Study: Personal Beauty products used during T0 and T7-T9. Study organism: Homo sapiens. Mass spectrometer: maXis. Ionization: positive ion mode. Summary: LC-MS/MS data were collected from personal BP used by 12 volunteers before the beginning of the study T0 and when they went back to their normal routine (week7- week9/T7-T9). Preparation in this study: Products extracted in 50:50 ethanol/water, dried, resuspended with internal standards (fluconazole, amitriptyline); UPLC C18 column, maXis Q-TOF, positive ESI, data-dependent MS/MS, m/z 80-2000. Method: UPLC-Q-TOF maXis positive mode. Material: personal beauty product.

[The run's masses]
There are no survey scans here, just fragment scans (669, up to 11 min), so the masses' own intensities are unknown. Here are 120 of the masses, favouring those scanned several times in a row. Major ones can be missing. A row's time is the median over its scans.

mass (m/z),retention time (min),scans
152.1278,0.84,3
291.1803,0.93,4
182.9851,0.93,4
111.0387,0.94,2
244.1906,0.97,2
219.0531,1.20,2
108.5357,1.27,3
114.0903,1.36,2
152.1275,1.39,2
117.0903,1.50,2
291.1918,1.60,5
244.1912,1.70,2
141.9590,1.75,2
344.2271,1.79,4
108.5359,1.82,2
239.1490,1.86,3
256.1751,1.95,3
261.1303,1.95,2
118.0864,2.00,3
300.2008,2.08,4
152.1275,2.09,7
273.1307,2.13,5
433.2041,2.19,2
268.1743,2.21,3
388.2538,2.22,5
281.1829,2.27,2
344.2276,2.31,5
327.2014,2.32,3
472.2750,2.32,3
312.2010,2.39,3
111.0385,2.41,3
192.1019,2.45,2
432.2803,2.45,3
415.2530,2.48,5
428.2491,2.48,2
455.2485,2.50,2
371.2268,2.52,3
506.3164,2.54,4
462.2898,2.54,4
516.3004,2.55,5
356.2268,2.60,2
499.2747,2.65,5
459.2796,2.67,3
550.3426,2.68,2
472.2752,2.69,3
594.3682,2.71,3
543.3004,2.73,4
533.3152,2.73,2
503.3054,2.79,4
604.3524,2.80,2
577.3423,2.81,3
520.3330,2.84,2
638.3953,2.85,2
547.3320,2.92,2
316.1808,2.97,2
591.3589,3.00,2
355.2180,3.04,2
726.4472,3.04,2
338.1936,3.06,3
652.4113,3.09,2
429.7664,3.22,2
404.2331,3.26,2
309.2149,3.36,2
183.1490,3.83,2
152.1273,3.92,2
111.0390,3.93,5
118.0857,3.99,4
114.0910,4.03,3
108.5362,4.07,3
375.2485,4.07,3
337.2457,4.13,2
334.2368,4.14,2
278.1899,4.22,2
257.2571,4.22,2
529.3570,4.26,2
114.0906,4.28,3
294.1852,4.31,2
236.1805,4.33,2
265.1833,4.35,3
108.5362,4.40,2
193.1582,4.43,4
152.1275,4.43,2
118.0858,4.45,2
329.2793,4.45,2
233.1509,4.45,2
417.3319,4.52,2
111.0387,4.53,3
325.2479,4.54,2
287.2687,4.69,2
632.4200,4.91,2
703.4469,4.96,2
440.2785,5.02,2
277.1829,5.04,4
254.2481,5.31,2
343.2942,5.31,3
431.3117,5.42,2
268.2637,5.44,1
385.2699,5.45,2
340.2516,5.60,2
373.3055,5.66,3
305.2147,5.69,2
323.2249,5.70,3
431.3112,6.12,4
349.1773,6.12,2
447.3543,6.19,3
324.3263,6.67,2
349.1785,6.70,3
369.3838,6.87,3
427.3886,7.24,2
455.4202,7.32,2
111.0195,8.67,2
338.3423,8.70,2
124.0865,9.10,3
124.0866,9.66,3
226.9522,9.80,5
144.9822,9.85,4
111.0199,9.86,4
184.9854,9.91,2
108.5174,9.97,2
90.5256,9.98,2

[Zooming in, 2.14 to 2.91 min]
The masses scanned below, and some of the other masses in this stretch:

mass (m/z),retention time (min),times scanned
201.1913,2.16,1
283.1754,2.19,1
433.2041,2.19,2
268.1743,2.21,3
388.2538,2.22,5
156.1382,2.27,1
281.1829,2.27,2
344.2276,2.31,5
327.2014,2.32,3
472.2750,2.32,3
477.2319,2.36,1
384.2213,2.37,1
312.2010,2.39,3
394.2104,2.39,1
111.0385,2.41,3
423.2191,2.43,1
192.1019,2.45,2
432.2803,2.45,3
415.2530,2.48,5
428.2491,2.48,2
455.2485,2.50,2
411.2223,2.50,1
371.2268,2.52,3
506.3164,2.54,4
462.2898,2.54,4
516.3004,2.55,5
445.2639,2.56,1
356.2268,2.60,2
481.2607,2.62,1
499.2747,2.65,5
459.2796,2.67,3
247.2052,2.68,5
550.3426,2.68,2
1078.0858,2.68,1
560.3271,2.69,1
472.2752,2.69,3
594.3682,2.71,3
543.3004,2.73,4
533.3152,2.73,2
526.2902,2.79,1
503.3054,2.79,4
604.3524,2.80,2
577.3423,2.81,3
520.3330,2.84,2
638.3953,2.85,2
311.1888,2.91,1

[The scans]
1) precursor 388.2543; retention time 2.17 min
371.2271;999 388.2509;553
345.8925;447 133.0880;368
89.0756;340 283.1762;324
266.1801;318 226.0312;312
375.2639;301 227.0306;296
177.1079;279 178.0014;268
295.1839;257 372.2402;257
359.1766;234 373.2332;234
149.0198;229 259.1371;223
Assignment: Ion formula probably C16H38NO9+. A better scan would help confirm this. Much of the strong signal is not assigned to this ion.

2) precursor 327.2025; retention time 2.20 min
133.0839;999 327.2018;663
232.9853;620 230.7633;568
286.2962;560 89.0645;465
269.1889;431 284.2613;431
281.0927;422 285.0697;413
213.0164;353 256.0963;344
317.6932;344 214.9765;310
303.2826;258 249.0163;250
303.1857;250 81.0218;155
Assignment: Ion formula probably C14H31O8+. Much of the strong signal is not assigned to this ion.

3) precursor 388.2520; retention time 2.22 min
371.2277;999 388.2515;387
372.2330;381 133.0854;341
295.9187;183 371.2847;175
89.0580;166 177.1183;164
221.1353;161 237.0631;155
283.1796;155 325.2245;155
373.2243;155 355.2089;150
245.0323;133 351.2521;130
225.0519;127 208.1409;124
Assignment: Ion formula probably C16H38NO9+. A better scan would help confirm this.

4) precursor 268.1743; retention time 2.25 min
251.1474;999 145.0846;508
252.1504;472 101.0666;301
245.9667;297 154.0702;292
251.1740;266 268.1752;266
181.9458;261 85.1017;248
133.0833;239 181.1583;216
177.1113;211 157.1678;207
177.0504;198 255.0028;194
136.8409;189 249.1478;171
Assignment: Precursor loses NH3 to 251.1474, C3H9NO2 to 177.1113. Low-mass fragments fit 85.1017 C6H13+. No confident formula. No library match.

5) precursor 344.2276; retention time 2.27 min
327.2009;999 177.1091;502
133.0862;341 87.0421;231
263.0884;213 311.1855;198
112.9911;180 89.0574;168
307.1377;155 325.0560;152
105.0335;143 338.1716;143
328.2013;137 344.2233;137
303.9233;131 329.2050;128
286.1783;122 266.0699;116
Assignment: Ion formula C14H34NO8+; adduct and structure open. A better scan would help confirm this. Much of the strong signal is not assigned to this ion.

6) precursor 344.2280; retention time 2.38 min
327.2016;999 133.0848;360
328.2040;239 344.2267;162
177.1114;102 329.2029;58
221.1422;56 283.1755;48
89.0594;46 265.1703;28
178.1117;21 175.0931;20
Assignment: Best structure, with high confidence: heptaethylene glycol, OCCOCCOCCOCCOCCOCCOCCO (C14H30O8, [M+NH4]+).
Assigned peaks:
89.0594 C4H9O2+ (piece *CCOCCO)
133.0848 C6H13O3+ (piece *CCOCCOCCO)
177.1114 C8H17O4+ (piece *CCOCCOCCOCCO)
283.1755 C12H27O7+ (piece *OCCOCCOCCOCCOCCOCCO)
327.2016 C14H31O8+ (NH3 lost)
344.2267 C14H34NO8+ precursor
Possible structures for C14H30O8 [M+NH4]+ (probability):
heptaethylene glycol, OCCOCCOCCOCCOCCOCCOCCO 0.95
something else 0.05

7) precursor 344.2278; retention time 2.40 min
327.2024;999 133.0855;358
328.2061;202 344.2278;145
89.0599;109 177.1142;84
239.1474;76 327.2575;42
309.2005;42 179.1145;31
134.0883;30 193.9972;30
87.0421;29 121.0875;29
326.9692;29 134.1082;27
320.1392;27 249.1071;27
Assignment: Best structure, with high confidence: heptaethylene glycol, OCCOCCOCCOCCOCCOCCOCCO (C14H30O8, [M+NH4]+). Likely class: Organooxygen compounds.
Assigned peaks:
89.0599 C4H9O2+ (piece *CCOCCO)
133.0855 C6H13O3+ (piece *CCOCCOCCO)
239.1474 C10H23O6+ (piece *OCCOCCOCCOCCOCCO)
327.2024 C14H31O8+ (NH3 lost)
344.2278 C14H34NO8+ precursor
Possible structures for C14H30O8 [M+NH4]+ (probability):
heptaethylene glycol, OCCOCCOCCOCCOCCOCCOCCO 0.93
something else 0.07

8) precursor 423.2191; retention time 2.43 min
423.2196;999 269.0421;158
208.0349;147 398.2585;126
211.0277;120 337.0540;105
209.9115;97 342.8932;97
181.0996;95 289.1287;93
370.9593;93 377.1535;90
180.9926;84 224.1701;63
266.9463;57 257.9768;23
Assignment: Ion formula probably C17H36NaO10+. This ion alone may not settle the call.

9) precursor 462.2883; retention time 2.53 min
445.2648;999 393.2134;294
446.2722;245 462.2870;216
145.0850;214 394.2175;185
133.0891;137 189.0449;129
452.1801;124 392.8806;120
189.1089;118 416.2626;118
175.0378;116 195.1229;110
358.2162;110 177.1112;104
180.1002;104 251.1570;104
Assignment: Ion formula probably C19H44NO11+. A better scan would help confirm this.
Assigned peaks:
145.0850 C7H13O3+
175.0378 C10H7O3+
177.1112 C8H17O4+
180.1002 C10H14NO2+
195.1229 C8H19O5+
445.2648 C19H41O11+ (NH3 lost)
462.2870 C19H44NO11+ precursor

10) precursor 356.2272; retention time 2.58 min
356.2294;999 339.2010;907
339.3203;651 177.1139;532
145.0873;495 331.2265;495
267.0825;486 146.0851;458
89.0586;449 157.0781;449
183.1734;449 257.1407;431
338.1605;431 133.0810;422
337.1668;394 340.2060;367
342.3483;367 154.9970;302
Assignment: Precursor loses NH3 to 339.2010. Low-mass fragments fit 89.0586 C4H9O2+. Possible markers: 89.0586 (polyethylene glycol unit). No confident formula. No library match.

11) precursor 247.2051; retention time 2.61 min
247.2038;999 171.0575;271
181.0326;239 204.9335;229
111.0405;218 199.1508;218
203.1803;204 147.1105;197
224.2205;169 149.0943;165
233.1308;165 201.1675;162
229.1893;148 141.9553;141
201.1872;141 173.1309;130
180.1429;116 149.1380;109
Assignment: Ion formula probably C17H27O+. A better scan would help confirm this. Much of the strong signal is not assigned to this ion.

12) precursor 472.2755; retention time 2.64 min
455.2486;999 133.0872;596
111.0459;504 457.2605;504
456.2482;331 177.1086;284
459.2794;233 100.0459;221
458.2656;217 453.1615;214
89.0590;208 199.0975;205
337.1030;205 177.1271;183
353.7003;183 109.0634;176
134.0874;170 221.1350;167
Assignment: Precursor loses NH3 to 455.2486. Low-mass fragments fit 89.0590 C4H9O2+. Possible markers: 89.0590 (polyethylene glycol unit). No confident formula. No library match.

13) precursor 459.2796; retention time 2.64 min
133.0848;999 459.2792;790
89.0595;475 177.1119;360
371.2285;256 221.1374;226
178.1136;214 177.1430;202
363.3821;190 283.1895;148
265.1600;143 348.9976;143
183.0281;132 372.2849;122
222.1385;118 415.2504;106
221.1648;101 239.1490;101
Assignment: Likely decaethylene glycol, OCCOCCOCCOCCOCCOCCOCCOCCOCCOCCO (C20H42O11, [M+H]+). Likely class: Organooxygen compounds.
Assigned peaks:
89.0595 C4H9O2+ (piece *CCOCCO)
133.0848 C6H13O3+ (piece *CCOCCOCCO)
177.1119 C8H17O4+ (piece *CCOCCOCCOCCO)
183.0281 C8H7O5+
221.1374 C10H21O5+ (piece *CCOCCOCCOCCOCCO)
239.1490 C10H23O6+ (piece *OCCOCCOCCOCCOCCO)
371.2285 C16H35O9+ (piece *OCCOCCOCCOCCOCCOCCOCCOCCO)
415.2504 C18H39O10+ (C2H4O lost)
459.2792 C20H43O11+ precursor
Possible structures for C20H42O11 [M+H]+ (probability):
decaethylene glycol, OCCOCCOCCOCCOCCOCCOCCOCCOCCOCCO 0.83
something else 0.17

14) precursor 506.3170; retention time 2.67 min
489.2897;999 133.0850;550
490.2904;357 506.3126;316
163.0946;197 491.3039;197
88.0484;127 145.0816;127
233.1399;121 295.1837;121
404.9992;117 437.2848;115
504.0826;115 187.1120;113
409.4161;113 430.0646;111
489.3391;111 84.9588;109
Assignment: Ion formula C21H48NO12+; adduct and structure open. A better scan would help confirm this.

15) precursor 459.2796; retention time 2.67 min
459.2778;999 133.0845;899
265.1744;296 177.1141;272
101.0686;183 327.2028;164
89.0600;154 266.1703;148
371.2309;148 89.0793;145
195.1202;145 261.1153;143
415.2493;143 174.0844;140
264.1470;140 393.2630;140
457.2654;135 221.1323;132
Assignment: Likely decaethylene glycol, OCCOCCOCCOCCOCCOCCOCCOCCOCCOCCO (C20H42O11, [M+H]+).

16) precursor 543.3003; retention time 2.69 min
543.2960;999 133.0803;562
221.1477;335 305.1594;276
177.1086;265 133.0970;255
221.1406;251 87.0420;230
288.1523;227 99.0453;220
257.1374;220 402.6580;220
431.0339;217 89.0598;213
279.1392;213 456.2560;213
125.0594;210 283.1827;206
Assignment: Low-mass fragments fit 99.0453 C5H7O2+, 89.0598 C4H9O2+. Possible markers: 89.0598 (polyethylene glycol unit). No confident formula. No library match.

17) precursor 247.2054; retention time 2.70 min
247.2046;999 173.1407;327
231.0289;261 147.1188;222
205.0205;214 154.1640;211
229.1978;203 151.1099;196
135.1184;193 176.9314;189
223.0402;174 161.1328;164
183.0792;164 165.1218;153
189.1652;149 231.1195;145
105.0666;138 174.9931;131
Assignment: Ion formula probably C17H27O+. A better scan would help confirm this. Much of the strong signal is not assigned to this ion.

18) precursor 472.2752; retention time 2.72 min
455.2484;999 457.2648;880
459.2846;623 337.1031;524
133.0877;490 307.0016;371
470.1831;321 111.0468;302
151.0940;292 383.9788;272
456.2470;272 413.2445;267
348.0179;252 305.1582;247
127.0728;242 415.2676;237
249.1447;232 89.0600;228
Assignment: Precursor loses NH3 to 455.2484. Low-mass fragments fit 89.0600 C4H9O2+. Possible markers: 89.0600 (polyethylene glycol unit). No confident formula. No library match.

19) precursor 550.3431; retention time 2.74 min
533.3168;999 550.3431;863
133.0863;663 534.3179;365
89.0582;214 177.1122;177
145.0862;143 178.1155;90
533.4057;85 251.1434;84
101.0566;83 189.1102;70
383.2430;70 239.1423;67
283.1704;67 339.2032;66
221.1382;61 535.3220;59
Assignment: Ion formula C23H52NO13+; adduct and structure open. Likely class: Glycerolipids.
Assigned peaks:
89.0582 C4H9O2+
133.0863 C6H13O3+
145.0862 C7H13O3+
177.1122 C8H17O4+
221.1382 C10H21O5+
239.1423 C17H19O+
251.1434 C18H19O+
283.1704 C19H23O2+
533.3168 C23H49O13+ (NH3 lost)
550.3431 C23H52NO13+ precursor

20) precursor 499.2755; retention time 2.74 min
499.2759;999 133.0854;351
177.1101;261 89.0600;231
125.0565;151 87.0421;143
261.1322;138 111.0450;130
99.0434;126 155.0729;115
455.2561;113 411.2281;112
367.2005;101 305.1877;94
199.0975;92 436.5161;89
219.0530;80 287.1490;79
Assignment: Ion formula probably C22H43O12+. This ion alone may not settle the call.

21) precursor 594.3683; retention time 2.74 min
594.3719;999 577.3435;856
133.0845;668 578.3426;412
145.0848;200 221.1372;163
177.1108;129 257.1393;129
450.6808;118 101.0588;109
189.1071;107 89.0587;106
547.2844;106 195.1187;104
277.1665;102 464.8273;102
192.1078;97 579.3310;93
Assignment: Precursor loses NH3 to 577.3435. Low-mass fragments fit 89.0587 C4H9O2+. Candidate ion formulas, none certain: C29H56NO9S+, score 0.20. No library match.

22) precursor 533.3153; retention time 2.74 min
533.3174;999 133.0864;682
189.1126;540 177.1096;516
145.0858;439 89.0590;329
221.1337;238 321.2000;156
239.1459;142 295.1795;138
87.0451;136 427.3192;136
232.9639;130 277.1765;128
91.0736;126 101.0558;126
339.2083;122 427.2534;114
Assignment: Ion formula probably C23H49O13+. This ion alone may not settle the call.

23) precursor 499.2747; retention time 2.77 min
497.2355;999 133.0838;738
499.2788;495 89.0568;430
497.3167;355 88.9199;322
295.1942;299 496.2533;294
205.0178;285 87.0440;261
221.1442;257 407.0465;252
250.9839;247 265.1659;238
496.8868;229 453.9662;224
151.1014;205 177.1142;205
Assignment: Ion formula probably C22H43O12+. This ion alone may not settle the call. Much of the strong signal is not assigned to this ion.

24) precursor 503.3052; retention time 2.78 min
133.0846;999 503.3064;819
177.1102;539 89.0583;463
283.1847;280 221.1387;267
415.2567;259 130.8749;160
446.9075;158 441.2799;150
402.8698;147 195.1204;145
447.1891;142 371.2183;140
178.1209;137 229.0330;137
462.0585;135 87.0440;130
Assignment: Likely undecaethylene glycol, OCCOCCOCCOCCOCCOCCOCCOCCOCCOCCOCCO (C22H46O12, [M+H]+).

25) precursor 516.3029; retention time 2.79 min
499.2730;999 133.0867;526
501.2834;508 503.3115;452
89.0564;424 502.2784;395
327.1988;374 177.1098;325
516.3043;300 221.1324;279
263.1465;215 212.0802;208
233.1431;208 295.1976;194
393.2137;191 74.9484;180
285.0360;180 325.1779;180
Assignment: Ion formula probably C22H46NO12+. A better scan would help confirm this. Much of the strong signal is not assigned to this ion.

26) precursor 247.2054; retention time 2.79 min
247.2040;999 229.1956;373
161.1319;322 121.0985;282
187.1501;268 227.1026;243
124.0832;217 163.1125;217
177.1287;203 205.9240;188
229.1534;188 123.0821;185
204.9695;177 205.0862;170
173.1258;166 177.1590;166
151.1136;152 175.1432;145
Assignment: Likely Acetylcedrene, CC(=O)C1=C(C)C2CC3(C1)C(C)CCC3C2(C)C (C17H26O, [M+H]+). Much of the strong signal is not assigned to this ion.

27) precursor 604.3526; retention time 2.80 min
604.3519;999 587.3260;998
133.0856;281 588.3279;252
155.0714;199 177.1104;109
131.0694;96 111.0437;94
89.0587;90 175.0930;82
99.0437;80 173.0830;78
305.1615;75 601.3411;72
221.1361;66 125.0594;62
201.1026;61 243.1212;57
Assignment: Precursor loses NH3 to 587.3260. Low-mass fragments fit 89.0587 C4H9O2+. Candidate ion formulas, none certain: C36H47FN3O4+, score 0.10. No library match.

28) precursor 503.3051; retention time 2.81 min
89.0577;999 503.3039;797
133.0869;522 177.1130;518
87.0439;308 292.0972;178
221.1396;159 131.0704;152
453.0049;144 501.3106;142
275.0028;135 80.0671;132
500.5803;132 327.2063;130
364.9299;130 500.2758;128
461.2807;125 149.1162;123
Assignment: Ion formula C22H47O12+; adduct and structure open.

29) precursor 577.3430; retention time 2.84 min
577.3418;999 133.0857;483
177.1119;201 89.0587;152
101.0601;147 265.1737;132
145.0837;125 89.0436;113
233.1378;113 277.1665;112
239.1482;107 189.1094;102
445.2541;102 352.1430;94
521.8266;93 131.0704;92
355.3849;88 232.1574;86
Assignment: Low-mass fragments fit 89.0587 C4H9O2+. Possible markers: 89.0587 (polyethylene glycol unit). No confident formula. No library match.

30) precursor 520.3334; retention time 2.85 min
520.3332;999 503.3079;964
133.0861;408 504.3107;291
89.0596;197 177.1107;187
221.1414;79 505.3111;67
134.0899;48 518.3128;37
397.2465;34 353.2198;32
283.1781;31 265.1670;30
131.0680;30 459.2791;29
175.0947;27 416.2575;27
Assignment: Elutes with scan 24, and the two masses fit one molecule, C22H46O12, as [M+H]+ there and [M+NH4]+ here. Likely undecaethylene glycol, OCCOCCOCCOCCOCCOCCOCCOCCOCCOCCOCCO (C22H46O12, [M+NH4]+). Likely class: Organooxygen compounds.
Assigned peaks:
89.0596 C4H9O2+ (piece *CCOCCO)
133.0861 C6H13O3+ (piece *CCOCCOCCO)
177.1107 C8H17O4+ (piece *CCOCCOCCOCCO)
503.3079 C22H47O12+ (NH3 lost)
520.3332 C22H50NO12+ precursor
Possible structures for C22H46O12 [M+NH4]+ (probability):
undecaethylene glycol, OCCOCCOCCOCCOCCOCCOCCOCCOCCOCCOCCO 0.85
something else 0.15

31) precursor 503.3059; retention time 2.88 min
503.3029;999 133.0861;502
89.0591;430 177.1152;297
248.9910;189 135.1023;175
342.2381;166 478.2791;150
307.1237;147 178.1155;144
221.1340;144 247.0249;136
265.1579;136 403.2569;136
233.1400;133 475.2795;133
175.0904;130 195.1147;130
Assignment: Likely undecaethylene glycol, OCCOCCOCCOCCOCCOCCOCCOCCOCCOCCOCCO (C22H46O12, [M+H]+).

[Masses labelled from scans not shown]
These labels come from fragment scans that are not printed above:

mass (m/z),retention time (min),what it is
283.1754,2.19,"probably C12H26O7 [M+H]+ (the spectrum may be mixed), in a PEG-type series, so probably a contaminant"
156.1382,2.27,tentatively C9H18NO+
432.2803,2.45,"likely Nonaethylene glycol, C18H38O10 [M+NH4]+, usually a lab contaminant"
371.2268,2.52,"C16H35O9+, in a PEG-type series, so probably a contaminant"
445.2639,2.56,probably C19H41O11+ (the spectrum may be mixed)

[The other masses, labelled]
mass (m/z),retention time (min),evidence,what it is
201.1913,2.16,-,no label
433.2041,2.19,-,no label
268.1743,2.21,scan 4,no label
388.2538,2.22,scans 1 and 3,"tentatively C16H38NO9+ (the spectrum may be mixed), in a PEG-type series, so probably a contaminant"
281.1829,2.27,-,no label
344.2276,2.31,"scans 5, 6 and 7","heptaethylene glycol, C14H30O8 [M+NH4]+, usually a lab contaminant"
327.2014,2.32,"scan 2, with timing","probably [M+H]+ of the molecule that gives 344.2276 (heptaethylene glycol), usually a lab contaminant"
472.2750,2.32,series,"probably a PEG-type polymer or detergent, in a series 44.026 Da apart in neutral mass"
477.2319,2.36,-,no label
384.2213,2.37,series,"probably a PEG-type polymer or detergent, in a series 44.026 Da apart in neutral mass"
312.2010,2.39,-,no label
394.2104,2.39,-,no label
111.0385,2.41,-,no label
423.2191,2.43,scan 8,tentatively C17H36NaO10+
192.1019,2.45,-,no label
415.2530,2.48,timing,"probably [M+H]+ of the molecule that gives 432.2803 (likely Nonaethylene glycol), usually a lab contaminant"
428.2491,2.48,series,"probably a PEG-type polymer or detergent, in a series 44.026 Da apart in neutral mass"
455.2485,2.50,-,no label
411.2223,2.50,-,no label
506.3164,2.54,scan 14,"probably C21H48NO12+, in a PEG-type series, so probably a contaminant"
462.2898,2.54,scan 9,"tentatively C19H44NO11+, in a PEG-type series, so probably a contaminant"
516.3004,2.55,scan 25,"tentatively C22H46NO12+ (the spectrum may be mixed), in a PEG-type series, so probably a contaminant"
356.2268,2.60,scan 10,no label
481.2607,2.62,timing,"probably [M+Na]+ of the molecule that gives 459.2796 (likely decaethylene glycol), usually a lab contaminant"
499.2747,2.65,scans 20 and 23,tentatively C22H43O12+
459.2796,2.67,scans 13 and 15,"likely decaethylene glycol, C20H42O11 [M+H]+, usually a lab contaminant"
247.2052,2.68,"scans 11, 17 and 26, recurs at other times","likely Acetylcedrene, C17H26O [M+H]+ (the spectrum may be mixed) (perhaps background, or a peak's tail)"
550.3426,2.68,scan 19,"C23H52NO13+, in a PEG-type series, so probably a contaminant"
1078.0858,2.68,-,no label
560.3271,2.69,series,"probably a PEG-type polymer or detergent, in a series 44.026 Da apart in neutral mass"
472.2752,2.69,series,"probably a PEG-type polymer or detergent, in a series 44.026 Da apart in neutral mass"
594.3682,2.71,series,"probably a PEG-type polymer or detergent, in a series 44.026 Da apart in neutral mass"
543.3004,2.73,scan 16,no label
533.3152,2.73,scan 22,tentatively C23H49O13+
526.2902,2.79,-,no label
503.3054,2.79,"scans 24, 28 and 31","likely undecaethylene glycol, C22H46O12 [M+H]+, usually a lab contaminant"
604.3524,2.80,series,"probably a PEG-type polymer or detergent, in a series 44.026 Da apart in neutral mass"
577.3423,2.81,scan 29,no label
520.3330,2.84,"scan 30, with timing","probably [M+NH4]+ of the molecule that gives 503.3054 (likely undecaethylene glycol), usually a lab contaminant"
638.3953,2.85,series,"probably a PEG-type polymer or detergent, in a series 44.026 Da apart in neutral mass"
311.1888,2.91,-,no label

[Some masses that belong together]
- At 2.31 min, 2 masses probably come from one molecule, heptaethylene glycol (C14H30O8), usually a lab contaminant: 344.2276 [M+NH4]+ and 327.2014 [M+H]+.
- At 2.45 min, 2 masses probably come from one molecule, likely Nonaethylene glycol (C18H38O10), usually a lab contaminant: 432.2803 [M+NH4]+ and 415.2530 [M+H]+.
- At 2.67 min, 2 masses probably come from one molecule, likely decaethylene glycol (C20H42O11), usually a lab contaminant: 459.2796 [M+H]+ and 481.2607 [M+Na]+.
- At 2.79 min, 2 masses probably come from one molecule, likely undecaethylene glycol (C22H46O12), usually a lab contaminant: 503.3054 [M+H]+ and 520.3330 [M+NH4]+.